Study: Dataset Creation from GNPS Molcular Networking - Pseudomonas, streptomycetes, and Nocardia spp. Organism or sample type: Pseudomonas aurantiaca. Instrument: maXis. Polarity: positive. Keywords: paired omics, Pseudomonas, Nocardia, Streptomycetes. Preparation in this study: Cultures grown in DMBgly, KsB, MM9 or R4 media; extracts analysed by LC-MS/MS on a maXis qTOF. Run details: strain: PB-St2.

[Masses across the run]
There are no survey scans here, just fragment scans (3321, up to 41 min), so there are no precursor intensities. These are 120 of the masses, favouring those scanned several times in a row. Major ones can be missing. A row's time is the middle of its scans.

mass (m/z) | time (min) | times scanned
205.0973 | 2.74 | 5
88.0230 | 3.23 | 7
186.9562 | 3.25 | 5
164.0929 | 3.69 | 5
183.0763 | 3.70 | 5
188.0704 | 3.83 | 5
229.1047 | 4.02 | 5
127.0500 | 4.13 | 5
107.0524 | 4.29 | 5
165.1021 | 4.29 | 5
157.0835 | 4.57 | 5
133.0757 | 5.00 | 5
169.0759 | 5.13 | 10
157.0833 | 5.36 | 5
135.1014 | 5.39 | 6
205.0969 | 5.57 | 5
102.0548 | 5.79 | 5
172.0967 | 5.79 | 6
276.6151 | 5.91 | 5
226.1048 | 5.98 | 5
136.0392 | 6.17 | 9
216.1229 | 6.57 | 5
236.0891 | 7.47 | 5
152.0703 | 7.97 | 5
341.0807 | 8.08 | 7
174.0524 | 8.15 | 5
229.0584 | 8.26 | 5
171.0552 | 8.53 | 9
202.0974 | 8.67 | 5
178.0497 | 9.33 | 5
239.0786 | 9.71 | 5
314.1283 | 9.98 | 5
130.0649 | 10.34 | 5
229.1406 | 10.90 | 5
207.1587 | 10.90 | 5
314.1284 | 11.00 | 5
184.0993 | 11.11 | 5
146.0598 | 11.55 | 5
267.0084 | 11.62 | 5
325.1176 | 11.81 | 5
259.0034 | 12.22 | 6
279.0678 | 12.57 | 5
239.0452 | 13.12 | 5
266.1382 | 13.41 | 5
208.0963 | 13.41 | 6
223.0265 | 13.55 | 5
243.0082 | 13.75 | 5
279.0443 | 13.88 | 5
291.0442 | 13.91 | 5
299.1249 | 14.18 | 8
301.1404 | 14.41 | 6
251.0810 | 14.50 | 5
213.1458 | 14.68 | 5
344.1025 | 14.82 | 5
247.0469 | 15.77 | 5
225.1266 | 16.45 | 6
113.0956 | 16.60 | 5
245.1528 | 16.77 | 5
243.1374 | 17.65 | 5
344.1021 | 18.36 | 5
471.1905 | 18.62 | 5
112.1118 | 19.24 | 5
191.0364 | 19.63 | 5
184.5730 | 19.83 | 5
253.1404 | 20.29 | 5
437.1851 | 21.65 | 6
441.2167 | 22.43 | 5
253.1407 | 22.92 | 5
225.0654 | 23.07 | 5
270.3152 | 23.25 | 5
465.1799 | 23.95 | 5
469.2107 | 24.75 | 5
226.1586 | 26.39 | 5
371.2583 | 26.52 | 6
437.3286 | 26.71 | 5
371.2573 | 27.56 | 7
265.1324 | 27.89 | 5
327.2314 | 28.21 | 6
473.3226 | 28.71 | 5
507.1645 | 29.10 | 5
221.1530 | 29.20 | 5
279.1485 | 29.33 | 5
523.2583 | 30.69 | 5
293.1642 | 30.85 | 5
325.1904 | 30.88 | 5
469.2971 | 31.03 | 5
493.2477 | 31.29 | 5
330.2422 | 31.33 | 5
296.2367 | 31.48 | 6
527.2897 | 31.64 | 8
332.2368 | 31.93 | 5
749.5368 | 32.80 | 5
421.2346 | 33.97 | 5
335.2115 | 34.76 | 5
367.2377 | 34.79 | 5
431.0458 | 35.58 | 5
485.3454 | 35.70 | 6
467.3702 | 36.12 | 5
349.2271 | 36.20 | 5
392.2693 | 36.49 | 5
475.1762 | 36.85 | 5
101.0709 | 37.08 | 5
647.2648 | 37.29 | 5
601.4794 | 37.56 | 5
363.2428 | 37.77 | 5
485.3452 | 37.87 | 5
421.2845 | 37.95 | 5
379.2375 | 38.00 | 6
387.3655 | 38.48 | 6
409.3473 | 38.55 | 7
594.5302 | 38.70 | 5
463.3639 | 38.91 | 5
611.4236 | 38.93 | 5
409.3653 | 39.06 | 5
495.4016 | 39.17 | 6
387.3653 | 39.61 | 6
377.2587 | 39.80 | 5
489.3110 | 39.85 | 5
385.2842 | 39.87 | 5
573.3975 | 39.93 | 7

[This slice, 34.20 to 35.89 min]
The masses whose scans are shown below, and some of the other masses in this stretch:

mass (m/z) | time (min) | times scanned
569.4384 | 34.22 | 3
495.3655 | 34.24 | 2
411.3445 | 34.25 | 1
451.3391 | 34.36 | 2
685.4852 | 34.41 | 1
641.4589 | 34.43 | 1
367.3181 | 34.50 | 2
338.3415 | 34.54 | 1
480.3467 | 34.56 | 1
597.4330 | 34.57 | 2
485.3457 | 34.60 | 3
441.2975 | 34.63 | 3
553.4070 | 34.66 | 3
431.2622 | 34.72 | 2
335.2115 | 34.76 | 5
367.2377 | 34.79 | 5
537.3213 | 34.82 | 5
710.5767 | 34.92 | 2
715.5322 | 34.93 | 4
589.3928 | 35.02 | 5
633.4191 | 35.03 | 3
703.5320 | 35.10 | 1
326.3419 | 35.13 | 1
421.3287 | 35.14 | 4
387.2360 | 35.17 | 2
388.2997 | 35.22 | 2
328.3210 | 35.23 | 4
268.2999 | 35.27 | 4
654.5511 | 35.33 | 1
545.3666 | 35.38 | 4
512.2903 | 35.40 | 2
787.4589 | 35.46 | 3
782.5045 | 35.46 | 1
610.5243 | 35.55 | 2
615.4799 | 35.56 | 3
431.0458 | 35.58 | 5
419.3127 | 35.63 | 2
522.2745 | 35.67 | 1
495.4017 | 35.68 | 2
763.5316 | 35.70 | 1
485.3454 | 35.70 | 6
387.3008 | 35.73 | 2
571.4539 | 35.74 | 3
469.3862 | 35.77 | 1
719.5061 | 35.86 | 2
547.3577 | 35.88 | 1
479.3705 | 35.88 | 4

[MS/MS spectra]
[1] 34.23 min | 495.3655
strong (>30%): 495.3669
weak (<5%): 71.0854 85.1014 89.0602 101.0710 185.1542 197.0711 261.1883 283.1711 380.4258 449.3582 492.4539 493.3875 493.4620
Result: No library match. No formula scored well. Small ions: 101.0710 C4H9N2O+, 89.0602 C4H9O2+, 85.1014 C6H13+, 71.0854 C5H11+. Possible markers: 89.0602 (polyethylene glycol unit).

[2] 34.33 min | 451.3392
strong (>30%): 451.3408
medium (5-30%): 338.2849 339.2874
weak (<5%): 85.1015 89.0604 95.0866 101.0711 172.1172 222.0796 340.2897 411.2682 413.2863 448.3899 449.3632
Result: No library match. No formula scored well. Small ions: 101.0711 C4H9N2O+, 89.0604 C4H9O2+, 85.1015 C6H13+.

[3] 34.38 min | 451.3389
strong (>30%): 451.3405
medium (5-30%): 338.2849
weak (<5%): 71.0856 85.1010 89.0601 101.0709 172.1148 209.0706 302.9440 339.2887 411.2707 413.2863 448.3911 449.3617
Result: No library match. No formula scored well. Small ions: 101.0709 C4H9N2O+, 89.0601 C4H9O2+, 85.1010 C6H13+, 71.0856 C5H11+.

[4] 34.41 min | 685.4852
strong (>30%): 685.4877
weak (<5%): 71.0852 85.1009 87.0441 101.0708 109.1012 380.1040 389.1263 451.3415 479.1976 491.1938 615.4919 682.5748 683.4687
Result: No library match. No formula scored well. Small ions: 109.1012 C8H13+, 101.0708 C4H9N2O+, 87.0441 C4H7O2+, 85.1009 C6H13+, 71.0852 C5H11+.

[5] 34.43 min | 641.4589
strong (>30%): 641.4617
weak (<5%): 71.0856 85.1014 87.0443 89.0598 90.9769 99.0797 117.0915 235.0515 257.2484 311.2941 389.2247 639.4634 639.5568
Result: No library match. No formula scored well. Small ions: 89.0598 C4H9O2+, 87.0443 C4H7O2+, 85.1014 C6H13+, 71.0856 C5H11+. Possible markers: 89.0598 (polyethylene glycol unit).

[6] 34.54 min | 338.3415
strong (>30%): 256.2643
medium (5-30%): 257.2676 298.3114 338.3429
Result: [M+H]+ of C22H43NO; probably N-cyclohexylhexadecanamide, CCCCCCCCCCCCCCCC(=O)NC1CCCCC1 or a near isomer. Likely class: Fatty Acyls.

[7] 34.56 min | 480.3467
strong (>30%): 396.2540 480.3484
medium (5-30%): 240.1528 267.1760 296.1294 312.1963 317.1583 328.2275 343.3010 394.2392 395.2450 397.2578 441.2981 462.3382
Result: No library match. Tentative formulas, best first: C31H46NO3+, score 0.85. Top candidate: [M+H]+ of C31H45NO3. If C31H46NO3+: assigned ions: 396.2540 C25H34NO3+, 394.2392 C25H32NO3+, 267.1760 C19H23O+. Neutral losses: H2O to 462.3382.

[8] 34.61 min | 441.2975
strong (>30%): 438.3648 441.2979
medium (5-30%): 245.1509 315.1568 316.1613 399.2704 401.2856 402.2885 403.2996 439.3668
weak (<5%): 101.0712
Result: Assigned product ions: 315.1568 C17H24NaO4+, 245.1509 C14H22NaO2+. Composition C26H42NaO4+; not identified further. Much of the strong signal is not assigned to this ion.

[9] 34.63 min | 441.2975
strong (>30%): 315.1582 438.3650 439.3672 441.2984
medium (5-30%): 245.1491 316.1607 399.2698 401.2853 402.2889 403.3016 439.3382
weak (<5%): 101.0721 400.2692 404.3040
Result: Composition C26H42NaO4+; not identified further. Much of the strong signal is not assigned to this ion.

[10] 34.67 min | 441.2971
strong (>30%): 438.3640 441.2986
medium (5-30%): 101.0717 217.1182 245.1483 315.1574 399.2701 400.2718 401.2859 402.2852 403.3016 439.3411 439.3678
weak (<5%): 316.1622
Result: Composition C26H42NaO4+; not identified further. Much of the strong signal is not assigned to this ion.

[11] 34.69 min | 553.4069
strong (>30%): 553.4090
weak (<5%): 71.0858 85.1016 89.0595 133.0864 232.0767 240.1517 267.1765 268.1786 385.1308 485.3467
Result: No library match. No formula scored well. Neutral losses: C5H8 to 485.3467. Small ions: 89.0595 C4H9O2+, 85.1016 C6H13+, 71.0858 C5H11+. Possible markers: 89.0595 (polyethylene glycol unit).

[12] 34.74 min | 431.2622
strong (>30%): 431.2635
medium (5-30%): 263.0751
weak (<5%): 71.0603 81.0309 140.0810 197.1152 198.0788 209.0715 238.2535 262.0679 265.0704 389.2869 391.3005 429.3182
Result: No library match. No formula scored well. Small ions: 71.0603 C3H7N2+.

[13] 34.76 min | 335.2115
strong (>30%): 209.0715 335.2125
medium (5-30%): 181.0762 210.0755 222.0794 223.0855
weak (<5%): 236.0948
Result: Reads as calcium adduct ion (CaC18H33NO2+).

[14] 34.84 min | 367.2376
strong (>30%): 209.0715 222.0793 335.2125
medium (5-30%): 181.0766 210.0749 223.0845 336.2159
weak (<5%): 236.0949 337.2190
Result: C23H31N2O2+; most likely C23H30N2O2 as [M+H]+. No structure assigned.

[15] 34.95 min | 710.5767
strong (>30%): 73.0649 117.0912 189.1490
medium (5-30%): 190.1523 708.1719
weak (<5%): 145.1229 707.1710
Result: Best ion formula, uncertain: C38H80NO10+.

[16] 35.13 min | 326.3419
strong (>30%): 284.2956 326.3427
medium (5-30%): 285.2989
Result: C21H44NO+; most likely C21H43NO as [M+H]+. No structure assigned. Likely class: Fatty Acyls.
Possible structures for C21H43NO [M+H]+ (probability):
  N-propan-2-yloctadecanamide, CCCCCCCCCCCCCCCCCC(=O)NC(C)C, p=43%
  not listed, p=57%

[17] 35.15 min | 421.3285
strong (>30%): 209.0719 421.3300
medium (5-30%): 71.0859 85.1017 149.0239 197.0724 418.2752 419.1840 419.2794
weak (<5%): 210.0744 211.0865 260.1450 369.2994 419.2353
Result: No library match. No formula scored well. Small ions: 85.1017 C6H13+, 71.0859 C5H11+.

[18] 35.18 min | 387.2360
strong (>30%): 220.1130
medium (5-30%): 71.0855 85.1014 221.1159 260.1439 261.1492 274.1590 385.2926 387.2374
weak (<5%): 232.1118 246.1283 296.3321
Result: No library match. No formula scored well. Small ions: 85.1014 C6H13+, 71.0855 C5H11+.

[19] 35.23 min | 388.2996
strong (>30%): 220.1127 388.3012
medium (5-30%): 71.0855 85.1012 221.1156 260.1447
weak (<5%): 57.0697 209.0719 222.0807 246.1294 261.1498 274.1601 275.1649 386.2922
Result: Fragments: 274.1601 C20H20N+, 260.1447 C19H18N+, 246.1294 C18H16N+, 220.1127 C16H14N+, 85.1012 C6H13+, 71.0855 C5H11+. C28H38N+; most likely C28H37N as [M+H]+. No structure assigned.

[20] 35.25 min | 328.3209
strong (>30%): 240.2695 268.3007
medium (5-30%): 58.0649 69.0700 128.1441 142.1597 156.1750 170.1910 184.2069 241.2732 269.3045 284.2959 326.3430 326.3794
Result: C20H42NO2+; most likely C20H41NO2 as [M+H]+. No structure assigned.

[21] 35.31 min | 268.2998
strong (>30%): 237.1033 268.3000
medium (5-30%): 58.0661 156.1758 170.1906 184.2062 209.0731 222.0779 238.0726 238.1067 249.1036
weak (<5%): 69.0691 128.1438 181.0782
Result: Best ion formula, uncertain: C18H38N+.

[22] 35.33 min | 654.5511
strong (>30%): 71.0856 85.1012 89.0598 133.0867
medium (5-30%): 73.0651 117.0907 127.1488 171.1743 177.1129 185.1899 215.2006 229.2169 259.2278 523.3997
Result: Peaks explained: 229.2169 C14H29O2+, 215.2006 C13H27O2+, 127.1488 C9H19+, 85.1012 C6H13+, 73.0651 C4H9O+, 71.0856 C5H11+. C35H76NO9+; most likely C35H72O9 as [M+NH4]+. No structure assigned. Likely class: Organooxygen compounds.
Possible structures for C35H72O9 [M+NH4]+ (probability):
  CCCCCCCCCCOCCOCCOCCOCCOCCOCCOCCOCCOCCCCCCCCC (in silico), p=16%
  not listed, p=84%

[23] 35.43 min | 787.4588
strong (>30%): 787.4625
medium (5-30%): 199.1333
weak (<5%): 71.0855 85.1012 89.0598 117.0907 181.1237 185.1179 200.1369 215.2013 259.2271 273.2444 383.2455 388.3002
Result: Assigned product ions: 383.2455 C21H35O6+, 259.2271 C15H31O3+, 215.2013 C13H27O2+, 199.1333 C11H19O3+, 117.0907 C6H13O2+, 85.1012 C6H13+. [M+Na]+ of C42H68O12; probably Dinactin, CCC1CC2CCC(O2)C(C)C(=O)OC(C)CC2CCC(O2)C(C)C(=O)OC(CC)CC2CCC(O2)C(C)C(=O)OC(C)CC2CCC(O2)C(C)C(=O)O1 or a near isomer. Likely class: Macrolides and analogues.
Possible structures for C42H68O12 [M+Na]+ (probability):
  Dinactin, CCC1CC2CCC(O2)C(C)C(=O)OC(C)CC2CCC(O2)C(C)C(=O)OC(CC)CC2CCC(O2)C(C)C(=O)OC(C)CC2CCC(O2)C(C)C(=O)O1, p=38%
  not listed, p=62%

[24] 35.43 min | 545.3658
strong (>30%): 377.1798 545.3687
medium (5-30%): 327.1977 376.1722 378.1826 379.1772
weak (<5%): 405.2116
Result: Best ion formula, uncertain: C28H58NaO4S2+.

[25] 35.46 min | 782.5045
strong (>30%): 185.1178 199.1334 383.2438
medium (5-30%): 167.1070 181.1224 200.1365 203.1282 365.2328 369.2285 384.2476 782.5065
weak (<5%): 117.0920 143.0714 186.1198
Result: Appears at about the same time as scan 23, and the two masses fit one molecule, C42H68O12, as [M+Na]+ there and [M+NH4]+ here. So this ion is probably C42H72NO12+.

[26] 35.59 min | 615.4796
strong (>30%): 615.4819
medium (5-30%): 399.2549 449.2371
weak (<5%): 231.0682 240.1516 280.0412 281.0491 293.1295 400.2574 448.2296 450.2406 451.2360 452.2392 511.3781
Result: Composition C33H68NaO8+; not identified further. This ion alone may not settle the call.

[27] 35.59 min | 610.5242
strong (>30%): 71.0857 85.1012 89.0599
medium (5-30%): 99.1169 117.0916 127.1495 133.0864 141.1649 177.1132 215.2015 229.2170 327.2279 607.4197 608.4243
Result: C33H72NO8+; most likely C33H68O8 as [M+NH4]+. No structure assigned. Likely class: Organooxygen compounds.
Possible structures for C33H68O8 [M+NH4]+ (probability):
  CCCCCCCCCCOCCOCCOCCOCCOCCOCCOCCOCCCCCCCCC (in silico), p=12%
  not listed, p=88%

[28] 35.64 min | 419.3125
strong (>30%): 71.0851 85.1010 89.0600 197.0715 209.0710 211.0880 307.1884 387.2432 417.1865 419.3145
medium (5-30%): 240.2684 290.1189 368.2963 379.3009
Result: Best ion formula, uncertain: C24H44NaO4+. A better scan would help confirm this. Much of the strong signal is not assigned to this ion.

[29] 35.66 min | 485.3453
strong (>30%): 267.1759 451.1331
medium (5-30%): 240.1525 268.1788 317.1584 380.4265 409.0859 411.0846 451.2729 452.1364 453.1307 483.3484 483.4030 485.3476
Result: Best ion formula, uncertain: C26H54NaO2S2+. A better scan would help confirm this.
Possible structures for C26H54O2S2 [M+Na]+ (probability):
  CCCCCCCCCCCCS(=O)CCS(=O)CCCCCCCCCCCC (in silico), p=11%
  not listed, p=89%

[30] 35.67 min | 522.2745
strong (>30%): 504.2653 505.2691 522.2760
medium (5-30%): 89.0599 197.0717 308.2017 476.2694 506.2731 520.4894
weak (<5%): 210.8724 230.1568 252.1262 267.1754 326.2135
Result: Best ion formula, uncertain: C33H36N3O3+.

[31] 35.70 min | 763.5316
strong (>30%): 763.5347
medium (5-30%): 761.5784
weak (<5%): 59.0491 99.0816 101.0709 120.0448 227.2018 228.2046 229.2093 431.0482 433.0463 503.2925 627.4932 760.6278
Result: Composition C42H76NaO10+; not identified further. This ion alone may not settle the call.

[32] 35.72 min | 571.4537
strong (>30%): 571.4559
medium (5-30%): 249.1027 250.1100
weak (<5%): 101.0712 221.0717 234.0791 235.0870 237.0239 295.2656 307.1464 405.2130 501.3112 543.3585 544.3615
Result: Best ion formula, uncertain: C31H64NaO7+. This ion alone may not settle the call.

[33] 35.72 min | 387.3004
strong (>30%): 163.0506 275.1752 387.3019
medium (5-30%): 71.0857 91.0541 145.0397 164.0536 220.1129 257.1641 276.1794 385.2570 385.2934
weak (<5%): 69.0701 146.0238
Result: Assigned product ions: 275.1752 C16H23N2O2+, 163.0506 C8H7N2O2+, 71.0857 C5H11+. Best ion formula, uncertain: C24H39N2O2+.

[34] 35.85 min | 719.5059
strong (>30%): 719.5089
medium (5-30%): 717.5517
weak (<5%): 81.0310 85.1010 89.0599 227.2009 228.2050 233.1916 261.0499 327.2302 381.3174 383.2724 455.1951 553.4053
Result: Composition C40H72NaO9+; not identified further. This ion alone may not settle the call.

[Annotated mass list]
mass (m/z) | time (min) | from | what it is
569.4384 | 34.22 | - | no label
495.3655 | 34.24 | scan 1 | no label
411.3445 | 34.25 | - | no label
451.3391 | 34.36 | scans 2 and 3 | no label
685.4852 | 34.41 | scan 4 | no label
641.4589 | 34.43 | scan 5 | no label
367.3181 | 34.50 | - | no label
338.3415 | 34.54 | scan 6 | likely N-cyclohexylhexadecanamide or an isomer, C22H43NO [M+H]+, usually a lab contaminant
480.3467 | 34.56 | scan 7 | no label
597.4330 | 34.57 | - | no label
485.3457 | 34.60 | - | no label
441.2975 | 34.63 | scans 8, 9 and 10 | probably C26H42NaO4+ (the spectrum may be mixed)
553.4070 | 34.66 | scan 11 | no label
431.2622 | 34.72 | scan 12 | no label
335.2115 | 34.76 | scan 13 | probably a calcium adduct ion
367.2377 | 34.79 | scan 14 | probably C23H30N2O2 [M+H]+
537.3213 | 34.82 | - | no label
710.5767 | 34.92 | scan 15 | tentatively C38H80NO10+
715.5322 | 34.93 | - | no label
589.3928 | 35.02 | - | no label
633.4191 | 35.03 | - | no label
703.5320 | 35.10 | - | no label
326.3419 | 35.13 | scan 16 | probably C21H43NO [M+H]+
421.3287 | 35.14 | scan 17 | no label
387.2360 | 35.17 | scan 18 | no label
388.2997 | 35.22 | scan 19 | probably C28H37N [M+H]+
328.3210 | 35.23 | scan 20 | probably C20H41NO2 [M+H]+
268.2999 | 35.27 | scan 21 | tentatively C18H38N+
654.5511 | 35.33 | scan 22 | probably C35H72O9 [M+NH4]+
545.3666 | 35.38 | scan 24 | tentatively C28H58NaO4S2+
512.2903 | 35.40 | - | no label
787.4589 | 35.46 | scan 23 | likely Dinactin or an isomer, C42H68O12 [M+Na]+
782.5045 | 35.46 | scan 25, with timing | probably [M+NH4]+ of the molecule that gives 787.4589 (likely Dinactin or an isomer)
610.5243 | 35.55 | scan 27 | probably C33H68O8 [M+NH4]+
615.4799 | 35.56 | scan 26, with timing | probably [M+Na]+ of the molecule that gives 610.5243 (C33H68O8)
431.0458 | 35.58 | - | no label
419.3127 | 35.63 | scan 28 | tentatively C24H44NaO4+ (the spectrum may be mixed)
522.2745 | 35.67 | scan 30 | tentatively C33H36N3O3+
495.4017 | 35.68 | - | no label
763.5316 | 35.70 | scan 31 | probably C42H76NaO10+
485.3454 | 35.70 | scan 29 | tentatively C26H54NaO2S2+
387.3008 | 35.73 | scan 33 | tentatively C24H39N2O2+
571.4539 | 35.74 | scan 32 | tentatively C31H64NaO7+
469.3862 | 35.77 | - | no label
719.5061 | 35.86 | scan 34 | probably C40H72NaO9+
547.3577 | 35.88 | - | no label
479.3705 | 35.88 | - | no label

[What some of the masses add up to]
- At 35.46 min, 2 masses probably come from one molecule, likely Dinactin or an isomer (C42H68O12): 787.4589 [M+Na]+ and 782.5045 [M+NH4]+.
- At 35.55 min, 2 masses probably come from one molecule, C33H68O8: 610.5243 [M+NH4]+ and 615.4799 [M+Na]+.